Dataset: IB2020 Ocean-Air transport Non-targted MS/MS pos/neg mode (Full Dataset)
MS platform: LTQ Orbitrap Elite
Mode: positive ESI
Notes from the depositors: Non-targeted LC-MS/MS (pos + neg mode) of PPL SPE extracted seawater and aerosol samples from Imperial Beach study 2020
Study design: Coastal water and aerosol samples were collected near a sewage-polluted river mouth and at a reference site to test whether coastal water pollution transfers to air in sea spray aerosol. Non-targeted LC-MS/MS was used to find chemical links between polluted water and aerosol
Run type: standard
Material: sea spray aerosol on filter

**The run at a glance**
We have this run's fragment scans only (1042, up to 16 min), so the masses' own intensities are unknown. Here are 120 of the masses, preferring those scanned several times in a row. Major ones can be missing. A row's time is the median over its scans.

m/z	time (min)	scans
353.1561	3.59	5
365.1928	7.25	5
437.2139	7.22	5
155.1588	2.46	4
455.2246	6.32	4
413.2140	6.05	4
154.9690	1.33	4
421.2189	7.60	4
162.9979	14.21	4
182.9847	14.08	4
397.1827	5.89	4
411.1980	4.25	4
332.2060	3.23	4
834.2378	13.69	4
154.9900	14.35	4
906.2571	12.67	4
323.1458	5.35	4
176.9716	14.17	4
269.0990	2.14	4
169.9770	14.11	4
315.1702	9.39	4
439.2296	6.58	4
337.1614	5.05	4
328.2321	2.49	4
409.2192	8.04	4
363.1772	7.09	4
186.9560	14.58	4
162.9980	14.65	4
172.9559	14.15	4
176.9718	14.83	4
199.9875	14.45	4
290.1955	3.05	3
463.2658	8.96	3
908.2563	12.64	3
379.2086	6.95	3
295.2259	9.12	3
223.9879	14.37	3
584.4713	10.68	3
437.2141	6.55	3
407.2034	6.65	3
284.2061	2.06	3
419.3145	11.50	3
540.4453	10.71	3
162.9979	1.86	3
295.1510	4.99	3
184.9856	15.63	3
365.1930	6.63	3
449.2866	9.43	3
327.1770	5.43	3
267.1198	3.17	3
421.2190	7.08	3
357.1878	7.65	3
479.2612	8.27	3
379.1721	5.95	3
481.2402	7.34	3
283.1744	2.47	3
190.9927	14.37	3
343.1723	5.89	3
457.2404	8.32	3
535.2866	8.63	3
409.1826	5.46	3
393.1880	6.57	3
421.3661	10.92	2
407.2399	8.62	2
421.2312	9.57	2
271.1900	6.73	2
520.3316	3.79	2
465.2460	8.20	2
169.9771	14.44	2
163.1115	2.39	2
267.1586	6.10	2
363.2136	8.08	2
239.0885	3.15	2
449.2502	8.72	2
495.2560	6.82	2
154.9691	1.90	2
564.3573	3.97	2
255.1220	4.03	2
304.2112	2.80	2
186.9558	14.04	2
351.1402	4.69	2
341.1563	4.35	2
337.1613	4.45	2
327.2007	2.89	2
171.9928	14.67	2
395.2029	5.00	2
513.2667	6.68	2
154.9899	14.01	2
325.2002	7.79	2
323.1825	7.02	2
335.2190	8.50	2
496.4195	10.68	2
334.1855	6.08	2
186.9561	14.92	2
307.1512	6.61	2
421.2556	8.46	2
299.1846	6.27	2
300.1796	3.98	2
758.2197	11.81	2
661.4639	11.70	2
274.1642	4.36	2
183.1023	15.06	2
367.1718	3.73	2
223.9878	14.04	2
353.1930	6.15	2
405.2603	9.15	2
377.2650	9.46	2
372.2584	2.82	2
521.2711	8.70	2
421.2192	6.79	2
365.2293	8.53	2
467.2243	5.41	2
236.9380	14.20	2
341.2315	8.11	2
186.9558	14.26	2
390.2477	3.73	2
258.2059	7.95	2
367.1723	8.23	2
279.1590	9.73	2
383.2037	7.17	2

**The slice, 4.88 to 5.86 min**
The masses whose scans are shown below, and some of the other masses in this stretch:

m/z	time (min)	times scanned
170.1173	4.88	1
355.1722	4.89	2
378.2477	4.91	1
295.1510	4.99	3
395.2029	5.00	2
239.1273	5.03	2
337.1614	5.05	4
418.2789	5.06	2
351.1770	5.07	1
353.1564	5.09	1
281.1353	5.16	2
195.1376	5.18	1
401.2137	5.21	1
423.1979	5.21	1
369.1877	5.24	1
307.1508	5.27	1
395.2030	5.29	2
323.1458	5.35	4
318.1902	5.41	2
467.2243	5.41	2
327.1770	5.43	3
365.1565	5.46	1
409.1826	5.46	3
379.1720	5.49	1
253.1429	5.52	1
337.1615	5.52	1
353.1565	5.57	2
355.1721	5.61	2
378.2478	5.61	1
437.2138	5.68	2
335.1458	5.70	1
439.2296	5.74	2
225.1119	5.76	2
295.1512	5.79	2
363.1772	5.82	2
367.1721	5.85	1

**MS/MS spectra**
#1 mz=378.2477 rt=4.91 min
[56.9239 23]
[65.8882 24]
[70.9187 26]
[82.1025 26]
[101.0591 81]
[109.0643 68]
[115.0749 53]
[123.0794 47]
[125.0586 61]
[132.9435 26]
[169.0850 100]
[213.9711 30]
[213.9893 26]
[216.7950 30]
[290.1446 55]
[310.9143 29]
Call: Ion formula probably C18H36NO7+.
Fragment ions: m/z 101.0591 C5H9O2+; m/z 109.0643 C7H9O+; m/z 115.0749 C6H11O2+; m/z 125.0586 C7H9O2+; m/z 169.0850 C9H13O3+

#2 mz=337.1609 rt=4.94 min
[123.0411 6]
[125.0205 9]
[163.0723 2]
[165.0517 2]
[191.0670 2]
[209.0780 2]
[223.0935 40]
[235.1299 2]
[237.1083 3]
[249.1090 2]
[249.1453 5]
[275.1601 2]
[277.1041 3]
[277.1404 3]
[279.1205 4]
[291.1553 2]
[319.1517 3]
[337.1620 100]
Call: C16H26NaO6+; most likely C16H26O6 as [M+Na]+. No structure assigned.
Fragment ions: m/z 123.0411 C5H8NaO2+; m/z 125.0205 C4H6NaO3+; m/z 163.0723 C8H12NaO2+ (C8H14O4 lost); m/z 165.0517 C7H10NaO3+ (C9H16O3 lost); m/z 191.0670 C9H12NaO3+ (C7H14O3 lost); m/z 209.0780 C9H14NaO4+ (C7H12O2 lost); m/z 223.0935 C10H16NaO4+ (C6H10O2 lost); m/z 235.1299 C12H20NaO3+ (C4H6O3 lost); m/z 237.1083 C11H18NaO4+ (C5H8O2 lost); m/z 249.1090 C12H18NaO4+ (C4H8O2 lost); m/z 249.1453 C13H22NaO3+ (C3H4O3 lost); m/z 275.1601 C15H24NaO3+ (CH2O3 lost); m/z 277.1041 C13H18NaO5+ (C3H8O lost); m/z 277.1404 C14H22NaO4+ (C2H4O2 lost); m/z 291.1553 C15H24NaO4+ (CH2O2 lost); m/z 319.1517 C16H24NaO5+ (H2O lost); m/z 337.1620 C16H26NaO6+ (precursor)

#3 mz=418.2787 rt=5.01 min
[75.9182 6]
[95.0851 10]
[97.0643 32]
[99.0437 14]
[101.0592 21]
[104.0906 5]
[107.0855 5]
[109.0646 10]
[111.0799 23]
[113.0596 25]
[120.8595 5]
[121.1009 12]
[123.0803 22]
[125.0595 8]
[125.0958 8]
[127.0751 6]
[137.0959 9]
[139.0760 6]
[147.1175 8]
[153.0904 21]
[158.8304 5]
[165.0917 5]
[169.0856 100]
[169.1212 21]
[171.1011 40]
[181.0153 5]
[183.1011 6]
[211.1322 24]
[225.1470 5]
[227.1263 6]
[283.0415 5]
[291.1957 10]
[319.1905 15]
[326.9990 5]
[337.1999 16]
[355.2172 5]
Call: C21H40NO7+; most likely C21H36O7 as [M+NH4]+. No structure assigned.
Fragment ions: m/z 95.0851 C7H11+; m/z 97.0643 C6H9O+; m/z 99.0437 C5H7O2+; m/z 101.0592 C5H9O2+; m/z 107.0855 C8H11+; m/z 109.0646 C7H9O+; m/z 111.0799 C7H11O+; m/z 113.0596 C6H9O2+; m/z 121.1009 C9H13+; m/z 125.0595 C7H9O2+; m/z 125.0958 C8H13O+; m/z 127.0751 C7H11O2+; m/z 137.0959 C9H13O+; m/z 153.0904 C9H13O2+; m/z 169.0856 C9H13O3+; m/z 169.1212 C10H17O2+; m/z 171.1011 C9H15O3+; m/z 183.1011 C10H15O3+; m/z 211.1322 C12H19O3+; m/z 225.1470 C13H21O3+ (C8H19NO4 lost); m/z 227.1263 C12H19O4+ (C9H21NO3 lost); m/z 291.1957 C18H27O3+; m/z 319.1905 C19H27O4+; m/z 337.1999 C19H29O5+

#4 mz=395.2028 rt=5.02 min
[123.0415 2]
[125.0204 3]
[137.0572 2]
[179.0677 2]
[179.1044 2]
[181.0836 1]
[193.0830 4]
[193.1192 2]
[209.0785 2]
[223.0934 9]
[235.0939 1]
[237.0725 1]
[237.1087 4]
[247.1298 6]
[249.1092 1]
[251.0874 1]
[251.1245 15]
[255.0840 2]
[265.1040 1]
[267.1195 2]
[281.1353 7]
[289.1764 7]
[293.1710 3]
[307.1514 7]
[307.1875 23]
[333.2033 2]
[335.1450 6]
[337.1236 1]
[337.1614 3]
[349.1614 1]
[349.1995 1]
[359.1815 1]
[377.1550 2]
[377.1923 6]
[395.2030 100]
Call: C19H32NaO7+; most likely C19H32O7 as [M+Na]+. No structure assigned.
Fragment ions: m/z 123.0415 C5H8NaO2+; m/z 125.0204 C4H6NaO3+; m/z 137.0572 C6H10NaO2+; m/z 179.0677 C8H12NaO3+; m/z 179.1044 C9H16NaO2+; m/z 181.0836 C8H14NaO3+; m/z 193.0830 C9H14NaO3+; m/z 193.1192 C10H18NaO2+; m/z 223.0934 C10H16NaO4+ (C9H16O3 lost); m/z 235.0939 C11H16NaO4+ (C8H16O3 lost); m/z 237.0725 C10H14NaO5+ (C9H18O2 lost); m/z 237.1087 C11H18NaO4+ (C8H14O3 lost); m/z 247.1298 C13H20NaO3+ (C6H12O4 lost); m/z 249.1092 C12H18NaO4+ (C7H14O3 lost); m/z 251.0874 C11H16NaO5+ (C8H16O2 lost); m/z 251.1245 C12H20NaO4+ (C7H12O3 lost); m/z 265.1040 C12H18NaO5+ (C7H14O2 lost); m/z 267.1195 C12H20NaO5+ (C7H12O2 lost); m/z 289.1764 C16H26NaO3+ (C3H6O4 lost); m/z 293.1710 C15H26NaO4+ (C4H6O3 lost); m/z 333.2033 C18H30NaO4+ (CH2O3 lost); m/z 335.1450 C16H24NaO6+ (C3H8O lost); m/z 337.1236 C15H22NaO7+ (C4H10 lost); m/z 349.1614 C17H26NaO6+ (C2H6O lost); m/z 349.1995 C18H30NaO5+ (CH2O2 lost); m/z 377.1923 C19H30NaO6+ (H2O lost); m/z 395.2030 C19H32NaO7+ (precursor)

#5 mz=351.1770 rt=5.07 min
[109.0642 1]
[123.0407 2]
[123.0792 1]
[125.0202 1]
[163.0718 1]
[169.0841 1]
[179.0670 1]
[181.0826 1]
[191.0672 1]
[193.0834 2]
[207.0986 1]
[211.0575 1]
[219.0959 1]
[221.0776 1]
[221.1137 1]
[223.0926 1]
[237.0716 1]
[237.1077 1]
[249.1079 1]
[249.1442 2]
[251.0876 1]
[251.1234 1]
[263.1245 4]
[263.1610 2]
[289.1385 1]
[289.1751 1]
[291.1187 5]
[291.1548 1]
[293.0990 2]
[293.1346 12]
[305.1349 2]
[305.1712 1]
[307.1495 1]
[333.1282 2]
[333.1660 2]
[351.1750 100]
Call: Ion formula probably C17H28NaO6+.
Fragment ions: m/z 109.0642 C7H9O+; m/z 123.0407 C5H8NaO2+; m/z 125.0202 C4H6NaO3+; m/z 163.0718 C8H12NaO2+ (C9H16O4 lost); m/z 179.0670 C8H12NaO3+ (C9H16O3 lost); m/z 181.0826 C8H14NaO3+ (C9H14O3 lost); m/z 191.0672 C9H12NaO3+ (C8H16O3 lost); m/z 193.0834 C9H14NaO3+ (C8H14O3 lost); m/z 207.0986 C10H16NaO3+ (C7H12O3 lost); m/z 211.0575 C8H12NaO5+ (C9H16O lost); m/z 221.0776 C10H14NaO4+ (C7H14O2 lost); m/z 221.1137 C11H18NaO3+ (C6H10O3 lost); m/z 223.0926 C10H16NaO4+ (C7H12O2 lost); m/z 237.0716 C10H14NaO5+ (C7H14O lost); m/z 237.1077 C11H18NaO4+ (C6H10O2 lost); m/z 249.1079 C12H18NaO4+ (C5H10O2 lost); m/z 249.1442 C13H22NaO3+ (C4H6O3 lost); m/z 251.0876 C11H16NaO5+ (C6H12O lost); m/z 251.1234 C12H20NaO4+ (C5H8O2 lost); m/z 263.1245 C13H20NaO4+ (C4H8O2 lost); m/z 263.1610 C14H24NaO3+ (C3H4O3 lost); m/z 289.1385 C15H22NaO4+ (C2H6O2 lost); m/z 289.1751 C16H26NaO3+ (CH2O3 lost); m/z 291.1187 C14H20NaO5+ (C3H8O lost); m/z 291.1548 C15H24NaO4+ (C2H4O2 lost); m/z 293.0990 C13H18NaO6+ (C4H10 lost); m/z 293.1346 C14H22NaO5+ (C3H6O lost); m/z 305.1349 C15H22NaO5+ (C2H6O lost); m/z 305.1712 C16H26NaO4+ (CH2O2 lost); m/z 307.1495 C15H24NaO5+ (C2H4O lost); m/z 333.1660 C17H26NaO5+ (H2O lost); m/z 351.1750 C17H28NaO6+ (precursor)

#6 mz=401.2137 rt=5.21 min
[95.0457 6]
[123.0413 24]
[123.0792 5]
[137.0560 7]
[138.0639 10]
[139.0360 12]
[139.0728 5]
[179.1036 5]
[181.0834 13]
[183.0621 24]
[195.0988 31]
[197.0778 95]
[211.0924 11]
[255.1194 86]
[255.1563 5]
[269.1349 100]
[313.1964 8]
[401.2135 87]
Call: C18H34NaO8+; most likely C18H34O8 as [M+Na]+. No structure assigned.
Fragment ions: m/z 95.0457 C4H8NaO+; m/z 123.0413 C5H8NaO2+; m/z 137.0560 C6H10NaO2+; m/z 139.0360 C5H8NaO3+; m/z 139.0728 C6H12NaO2+; m/z 179.1036 C9H16NaO2+; m/z 181.0834 C8H14NaO3+; m/z 183.0621 C7H12NaO4+; m/z 195.0988 C9H16NaO3+; m/z 197.0778 C8H14NaO4+; m/z 211.0924 C9H16NaO4+ (C9H18O4 lost); m/z 255.1194 C11H20NaO5+ (C7H14O3 lost); m/z 255.1563 C12H24NaO4+ (C6H10O4 lost); m/z 269.1349 C12H22NaO5+ (C6H12O3 lost); m/z 313.1964 C15H30NaO5+ (C3H4O3 lost); m/z 401.2135 C18H34NaO8+ (precursor)

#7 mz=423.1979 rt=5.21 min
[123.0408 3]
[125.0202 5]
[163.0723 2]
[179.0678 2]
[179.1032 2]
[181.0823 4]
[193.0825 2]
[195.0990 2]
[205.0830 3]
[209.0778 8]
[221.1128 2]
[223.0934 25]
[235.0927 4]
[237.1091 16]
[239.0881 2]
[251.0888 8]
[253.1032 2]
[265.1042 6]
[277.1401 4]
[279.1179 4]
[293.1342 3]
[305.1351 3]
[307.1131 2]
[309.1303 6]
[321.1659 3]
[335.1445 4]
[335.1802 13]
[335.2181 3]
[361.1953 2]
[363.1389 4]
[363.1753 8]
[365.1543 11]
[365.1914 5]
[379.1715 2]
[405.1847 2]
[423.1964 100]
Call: Comes out with scan 6, and the two masses fit one molecule, C18H34O8, as [M+Na]+ there and [M+2Na-H]+ here. Without that clue: Ion formula probably C20H32NaO8+. This spectrum alone may not be enough to confirm it.
Fragment ions: m/z 123.0408 C5H8NaO2+; m/z 125.0202 C4H6NaO3+; m/z 163.0723 C8H12NaO2+; m/z 179.0678 C8H12NaO3+; m/z 179.1032 C9H16NaO2+; m/z 181.0823 C8H14NaO3+; m/z 193.0825 C9H14NaO3+; m/z 195.0990 C9H16NaO3+; m/z 205.0830 C10H14NaO3+; m/z 209.0778 C9H14NaO4+; m/z 221.1128 C11H18NaO3+; m/z 223.0934 C10H16NaO4+; m/z 235.0927 C11H16NaO4+ (C9H16O4 lost); m/z 237.1091 C11H18NaO4+ (C9H14O4 lost); m/z 239.0881 C10H16NaO5+ (C10H16O3 lost); m/z 253.1032 C11H18NaO5+ (C9H14O3 lost); m/z 277.1401 C14H22NaO4+ (C6H10O4 lost); m/z 279.1179 C13H20NaO5+ (C7H12O3 lost); m/z 293.1342 C14H22NaO5+ (C6H10O3 lost); m/z 307.1131 C14H20NaO6+ (C6H12O2 lost); m/z 335.1445 C16H24NaO6+ (C4H8O2 lost); m/z 335.1802 C17H28NaO5+ (C3H4O3 lost); m/z 361.1953 C19H30NaO5+ (CH2O3 lost); m/z 363.1389 C17H24NaO7+ (C3H8O lost); m/z 363.1753 C18H28NaO6+ (C2H4O2 lost); m/z 365.1543 C17H26NaO7+ (C3H6O lost); m/z 365.1914 C18H30NaO6+ (C2H2O2 lost); m/z 405.1847 C20H30NaO7+ (H2O lost); m/z 423.1964 C20H32NaO8+ (precursor)

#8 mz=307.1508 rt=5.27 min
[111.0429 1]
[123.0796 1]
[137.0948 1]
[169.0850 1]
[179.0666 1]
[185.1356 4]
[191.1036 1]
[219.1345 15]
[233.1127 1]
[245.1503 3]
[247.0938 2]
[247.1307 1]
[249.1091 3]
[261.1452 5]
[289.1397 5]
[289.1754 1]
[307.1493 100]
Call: C15H24NaO5+; most likely C15H24O5 as [M+Na]+. No structure assigned.
Chance of each structure for C15H24O5 [M+Na]+: Dihydroartemisinin, CC1CCC2C(C)C(O)OC3OC4(C)CCC1C32OO4 (20%); CC(C=O)C1CCC(C)C2CCC3(C)OOC12C(O)O3 (14%); CC(C=O)C1CCC(C)C2CCC(C)(O)OOC12C=O (10%); something else (56%)
Fragment ions: m/z 111.0429 C6H7O2+ (C9H17NaO3 lost); m/z 137.0948 C9H13O+ (C6H11NaO4 lost); m/z 169.0850 C9H13O3+ (C6H11NaO2 lost); m/z 179.0666 C8H12NaO3+ (C7H12O2 lost); m/z 191.1036 C10H16NaO2+ (C5H8O3 lost); m/z 219.1345 C12H20NaO2+ (C3H4O3 lost); m/z 233.1127 C12H18NaO3+ (C3H6O2 lost); m/z 245.1503 C14H22NaO2+ (CH2O3 lost); m/z 247.0938 C12H16NaO4+ (C3H8O lost); m/z 249.1091 C12H18NaO4+ (C3H6O lost); m/z 261.1452 C14H22NaO3+ (CH2O2 lost); m/z 289.1397 C15H22NaO4+ (H2O lost); m/z 307.1493 C15H24NaO5+ (precursor)

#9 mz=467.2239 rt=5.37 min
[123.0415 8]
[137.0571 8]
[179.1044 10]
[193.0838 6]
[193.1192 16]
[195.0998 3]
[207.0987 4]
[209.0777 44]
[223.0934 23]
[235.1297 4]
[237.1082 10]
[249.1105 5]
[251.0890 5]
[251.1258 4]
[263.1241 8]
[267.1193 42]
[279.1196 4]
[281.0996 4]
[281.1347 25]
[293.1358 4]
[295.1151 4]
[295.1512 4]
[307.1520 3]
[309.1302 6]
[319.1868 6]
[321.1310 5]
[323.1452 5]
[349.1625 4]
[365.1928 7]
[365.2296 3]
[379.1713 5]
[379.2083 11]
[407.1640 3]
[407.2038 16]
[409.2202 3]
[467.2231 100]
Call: Precursor loses C2H4O2 to 407.2038. Tentative formulas, best first: C22H36NaO9+ 0.15. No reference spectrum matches.

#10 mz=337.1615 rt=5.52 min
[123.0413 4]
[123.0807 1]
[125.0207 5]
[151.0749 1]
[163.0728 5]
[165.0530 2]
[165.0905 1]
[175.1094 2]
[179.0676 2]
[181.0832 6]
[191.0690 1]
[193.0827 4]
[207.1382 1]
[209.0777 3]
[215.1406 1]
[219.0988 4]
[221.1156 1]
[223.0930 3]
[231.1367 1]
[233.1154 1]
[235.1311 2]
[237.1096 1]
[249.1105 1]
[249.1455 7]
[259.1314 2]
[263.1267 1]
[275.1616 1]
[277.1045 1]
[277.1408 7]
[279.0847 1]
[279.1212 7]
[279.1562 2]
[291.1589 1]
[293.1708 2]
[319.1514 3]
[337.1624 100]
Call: C16H26NaO6+; most likely C16H26O6 as [M+Na]+. No structure assigned.
Fragment ions: m/z 123.0413 C5H8NaO2+; m/z 125.0207 C4H6NaO3+; m/z 151.0749 C9H11O2+ (C7H15NaO4 lost); m/z 163.0728 C8H12NaO2+ (C8H14O4 lost); m/z 165.0530 C9H9O3+; m/z 165.0905 C10H13O2+ (C6H13NaO4 lost); m/z 175.1094 C10H16NaO+ (C6H10O5 lost); m/z 179.0676 C8H12NaO3+ (C8H14O3 lost); m/z 181.0832 C8H14NaO3+ (C8H12O3 lost); m/z 193.0827 C9H14NaO3+ (C7H12O3 lost); m/z 207.1382 C13H19O2+ (C3H7NaO4 lost); m/z 209.0777 C9H14NaO4+ (C7H12O2 lost); m/z 219.0988 C11H16NaO3+ (C5H10O3 lost); m/z 223.0930 C10H16NaO4+ (C6H10O2 lost); m/z 231.1367 C15H19O2+; m/z 249.1455 C13H22NaO3+ (C3H4O3 lost); m/z 263.1267 C15H19O4+; m/z 275.1616 C15H24NaO3+ (CH2O3 lost); m/z 277.1045 C13H18NaO5+ (C3H8O lost); m/z 277.1408 C14H22NaO4+ (C2H4O2 lost); m/z 279.0847 C12H16NaO6+ (C4H10 lost); m/z 293.1708 C15H26NaO4+ (CO2 lost); m/z 319.1514 C16H24NaO5+ (H2O lost); m/z 337.1624 C16H26NaO6+ (precursor)

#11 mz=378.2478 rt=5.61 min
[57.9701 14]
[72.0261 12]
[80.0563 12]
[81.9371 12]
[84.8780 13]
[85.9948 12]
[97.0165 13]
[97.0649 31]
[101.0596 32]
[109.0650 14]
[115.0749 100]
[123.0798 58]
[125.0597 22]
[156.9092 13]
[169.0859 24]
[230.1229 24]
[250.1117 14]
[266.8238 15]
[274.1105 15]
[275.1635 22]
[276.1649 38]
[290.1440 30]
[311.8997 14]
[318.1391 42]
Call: Ion formula probably C18H36NO7+.
Fragment ions: m/z 97.0165 C4H3NO2+•; m/z 97.0649 C6H9O+; m/z 101.0596 C5H9O2+; m/z 109.0650 C7H9O+; m/z 115.0749 C6H11O2+; m/z 125.0597 C7H9O2+; m/z 169.0859 C9H13O3+; m/z 275.1635 C17H23O3+

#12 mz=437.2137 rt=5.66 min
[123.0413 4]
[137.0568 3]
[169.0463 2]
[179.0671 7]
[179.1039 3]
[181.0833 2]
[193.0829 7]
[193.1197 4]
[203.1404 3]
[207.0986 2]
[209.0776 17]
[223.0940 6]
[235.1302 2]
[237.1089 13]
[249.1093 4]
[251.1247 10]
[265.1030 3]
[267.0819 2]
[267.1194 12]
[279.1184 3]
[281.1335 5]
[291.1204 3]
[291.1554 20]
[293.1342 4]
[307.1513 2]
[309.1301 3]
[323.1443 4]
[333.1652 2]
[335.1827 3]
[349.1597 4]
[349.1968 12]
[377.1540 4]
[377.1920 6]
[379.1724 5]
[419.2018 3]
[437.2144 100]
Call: C21H34NaO8+; most likely C21H34O8 as [M+Na]+. No structure assigned.
Fragment ions: m/z 123.0413 C5H8NaO2+; m/z 137.0568 C6H10NaO2+; m/z 169.0463 C6H10NaO4+; m/z 179.0671 C8H12NaO3+; m/z 179.1039 C9H16NaO2+; m/z 181.0833 C8H14NaO3+; m/z 193.0829 C9H14NaO3+; m/z 193.1197 C10H18NaO2+; m/z 203.1404 C12H20NaO+; m/z 207.0986 C10H16NaO3+; m/z 209.0776 C9H14NaO4+; m/z 237.1089 C11H18NaO4+; m/z 251.1247 C12H20NaO4+ (C9H14O4 lost); m/z 265.1030 C12H18NaO5+ (C9H16O3 lost); m/z 267.0819 C11H16NaO6+ (C10H18O2 lost); m/z 267.1194 C12H20NaO5+ (C9H14O3 lost); m/z 279.1184 C13H20NaO5+ (C8H14O3 lost); m/z 281.1335 C13H22NaO5+ (C8H12O3 lost); m/z 291.1204 C14H20NaO5+ (C7H14O3 lost); m/z 291.1554 C15H24NaO4+ (C6H10O4 lost); m/z 293.1342 C14H22NaO5+ (C7H12O3 lost); m/z 323.1443 C15H24NaO6+ (C6H10O2 lost); m/z 333.1652 C17H26NaO5+ (C4H8O3 lost); m/z 349.1597 C17H26NaO6+ (C4H8O2 lost); m/z 349.1968 C18H30NaO5+ (C3H4O3 lost); m/z 377.1540 C18H26NaO7+ (C3H8O lost); m/z 377.1920 C19H30NaO6+ (C2H4O2 lost); m/z 419.2018 C21H32NaO7+ (H2O lost); m/z 437.2144 C21H34NaO8+ (precursor)

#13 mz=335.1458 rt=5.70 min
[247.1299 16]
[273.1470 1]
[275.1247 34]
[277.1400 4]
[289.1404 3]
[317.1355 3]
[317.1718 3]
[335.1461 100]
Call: C16H24NaO6+; most likely C16H24O6 as [M+Na]+. No structure assigned.
Fragment ions: m/z 247.1299 C13H20NaO3+ (C3H4O3 lost); m/z 273.1470 C15H22NaO3+ (CH2O3 lost); m/z 275.1247 C14H20NaO4+ (C2H4O2 lost); m/z 277.1400 C14H22NaO4+ (C2H2O2 lost); m/z 289.1404 C15H22NaO4+ (CH2O2 lost); m/z 317.1355 C16H22NaO5+ (H2O lost); m/z 335.1461 C16H24NaO6+ (precursor)

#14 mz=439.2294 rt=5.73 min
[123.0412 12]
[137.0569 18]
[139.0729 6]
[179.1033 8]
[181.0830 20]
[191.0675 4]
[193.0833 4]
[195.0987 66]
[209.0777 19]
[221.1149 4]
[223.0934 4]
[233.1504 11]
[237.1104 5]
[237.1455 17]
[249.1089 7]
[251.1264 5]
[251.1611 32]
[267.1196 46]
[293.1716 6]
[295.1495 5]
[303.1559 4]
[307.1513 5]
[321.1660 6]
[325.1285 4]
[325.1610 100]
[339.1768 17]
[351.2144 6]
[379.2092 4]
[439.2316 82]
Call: C21H36NaO8+; most likely C21H36O8 as [M+Na]+. No structure assigned.
Fragment ions: m/z 123.0412 C5H8NaO2+; m/z 137.0569 C6H10NaO2+; m/z 139.0729 C6H12NaO2+; m/z 179.1033 C9H16NaO2+; m/z 181.0830 C8H14NaO3+; m/z 191.0675 C9H12NaO3+; m/z 193.0833 C9H14NaO3+; m/z 195.0987 C9H16NaO3+; m/z 209.0777 C9H14NaO4+; m/z 223.0934 C10H16NaO4+; m/z 233.1504 C13H22NaO2+; m/z 237.1455 C12H22NaO3+; m/z 249.1089 C12H18NaO4+ (C9H18O4 lost); m/z 251.1264 C14H19O4+; m/z 251.1611 C13H24NaO3+ (C8H12O5 lost); m/z 293.1716 C15H26NaO4+ (C6H10O4 lost); m/z 295.1495 C14H24NaO5+ (C7H12O3 lost); m/z 307.1513 C15H24NaO5+ (C6H12O3 lost); m/z 439.2316 C21H36NaO8+ (precursor)

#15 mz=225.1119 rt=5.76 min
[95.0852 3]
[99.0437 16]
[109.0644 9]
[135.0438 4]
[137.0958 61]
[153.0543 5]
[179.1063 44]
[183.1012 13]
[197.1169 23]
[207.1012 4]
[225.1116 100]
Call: C12H17O4+; most likely C12H16O4 as [M+H]+. No structure assigned.
Fragment ions: m/z 95.0852 C7H11+ (C5H6O4 lost); m/z 99.0437 C5H7O2+ (C7H10O2 lost); m/z 109.0644 C7H9O+ (C5H8O3 lost); m/z 135.0438 C8H7O2+ (C4H10O2 lost); m/z 137.0958 C9H13O+ (C3H4O3 lost); m/z 153.0543 C8H9O3+ (C4H8O lost); m/z 179.1063 C11H15O2+ (CH2O2 lost); m/z 183.1012 C10H15O3+ (C2H2O lost); m/z 197.1169 C11H17O3+ (CO lost); m/z 207.1012 C12H15O3+ (H2O lost); m/z 225.1116 C12H17O4+ (precursor)

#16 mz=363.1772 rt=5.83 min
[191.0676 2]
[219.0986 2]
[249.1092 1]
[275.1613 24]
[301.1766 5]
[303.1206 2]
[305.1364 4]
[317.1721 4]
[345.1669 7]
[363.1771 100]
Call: C18H28NaO6+; most likely C18H28O6 as [M+Na]+. No structure assigned.
Fragment ions: m/z 191.0676 C9H12NaO3+ (C9H16O3 lost); m/z 219.0986 C11H16NaO3+ (C7H12O3 lost); m/z 249.1092 C12H18NaO4+ (C6H10O2 lost); m/z 301.1766 C17H26NaO3+ (CH2O3 lost); m/z 303.1206 C15H20NaO5+ (C3H8O lost); m/z 317.1721 C17H26NaO4+ (CH2O2 lost); m/z 345.1669 C18H26NaO5+ (H2O lost); m/z 363.1771 C18H28NaO6+ (precursor)

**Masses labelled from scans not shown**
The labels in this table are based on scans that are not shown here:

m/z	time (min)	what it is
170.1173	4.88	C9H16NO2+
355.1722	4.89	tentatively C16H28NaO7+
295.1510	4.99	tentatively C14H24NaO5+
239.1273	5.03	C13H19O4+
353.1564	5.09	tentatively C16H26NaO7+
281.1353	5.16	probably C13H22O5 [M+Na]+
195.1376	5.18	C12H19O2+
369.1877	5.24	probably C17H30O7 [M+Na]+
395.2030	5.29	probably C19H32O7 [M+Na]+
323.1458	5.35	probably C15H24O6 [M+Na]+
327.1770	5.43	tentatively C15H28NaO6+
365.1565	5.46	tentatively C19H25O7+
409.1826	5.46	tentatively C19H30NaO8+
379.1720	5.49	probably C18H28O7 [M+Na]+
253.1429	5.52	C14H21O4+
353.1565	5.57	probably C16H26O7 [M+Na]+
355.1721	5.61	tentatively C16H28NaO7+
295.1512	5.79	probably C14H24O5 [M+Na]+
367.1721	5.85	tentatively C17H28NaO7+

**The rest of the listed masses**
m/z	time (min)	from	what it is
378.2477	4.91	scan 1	tentatively C18H36NO7+
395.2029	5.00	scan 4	probably C19H32O7 [M+Na]+
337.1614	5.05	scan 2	probably C16H26O6 [M+Na]+
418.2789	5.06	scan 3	probably C21H36O7 [M+NH4]+
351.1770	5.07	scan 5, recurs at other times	tentatively C17H28NaO6+ (perhaps background, or a peak's tail)
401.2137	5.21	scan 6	probably C18H34O8 [M+Na]+
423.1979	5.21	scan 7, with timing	tentatively C20H32NaO8+, though it may just be [M+2Na-H]+ of the molecule that gives 401.2137 (C18H34O8)
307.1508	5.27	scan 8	probably C15H24O5 [M+Na]+
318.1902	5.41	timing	probably [M+NH4]+ of the molecule that gives 323.1458 (C15H24O6)
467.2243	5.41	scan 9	not assigned
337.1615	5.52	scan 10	probably C16H26O6 [M+Na]+
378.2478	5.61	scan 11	tentatively C18H36NO7+
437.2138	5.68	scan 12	probably C21H34O8 [M+Na]+
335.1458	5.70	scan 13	probably C16H24O6 [M+Na]+
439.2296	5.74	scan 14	probably C21H36O8 [M+Na]+
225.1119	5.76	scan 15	probably C12H16O4 [M+H]+
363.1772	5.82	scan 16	probably C18H28O6 [M+Na]+

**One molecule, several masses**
- At 5.35 min, 2 masses probably come from one molecule, C15H24O6: 323.1458 [M+Na]+ and 318.1902 [M+NH4]+.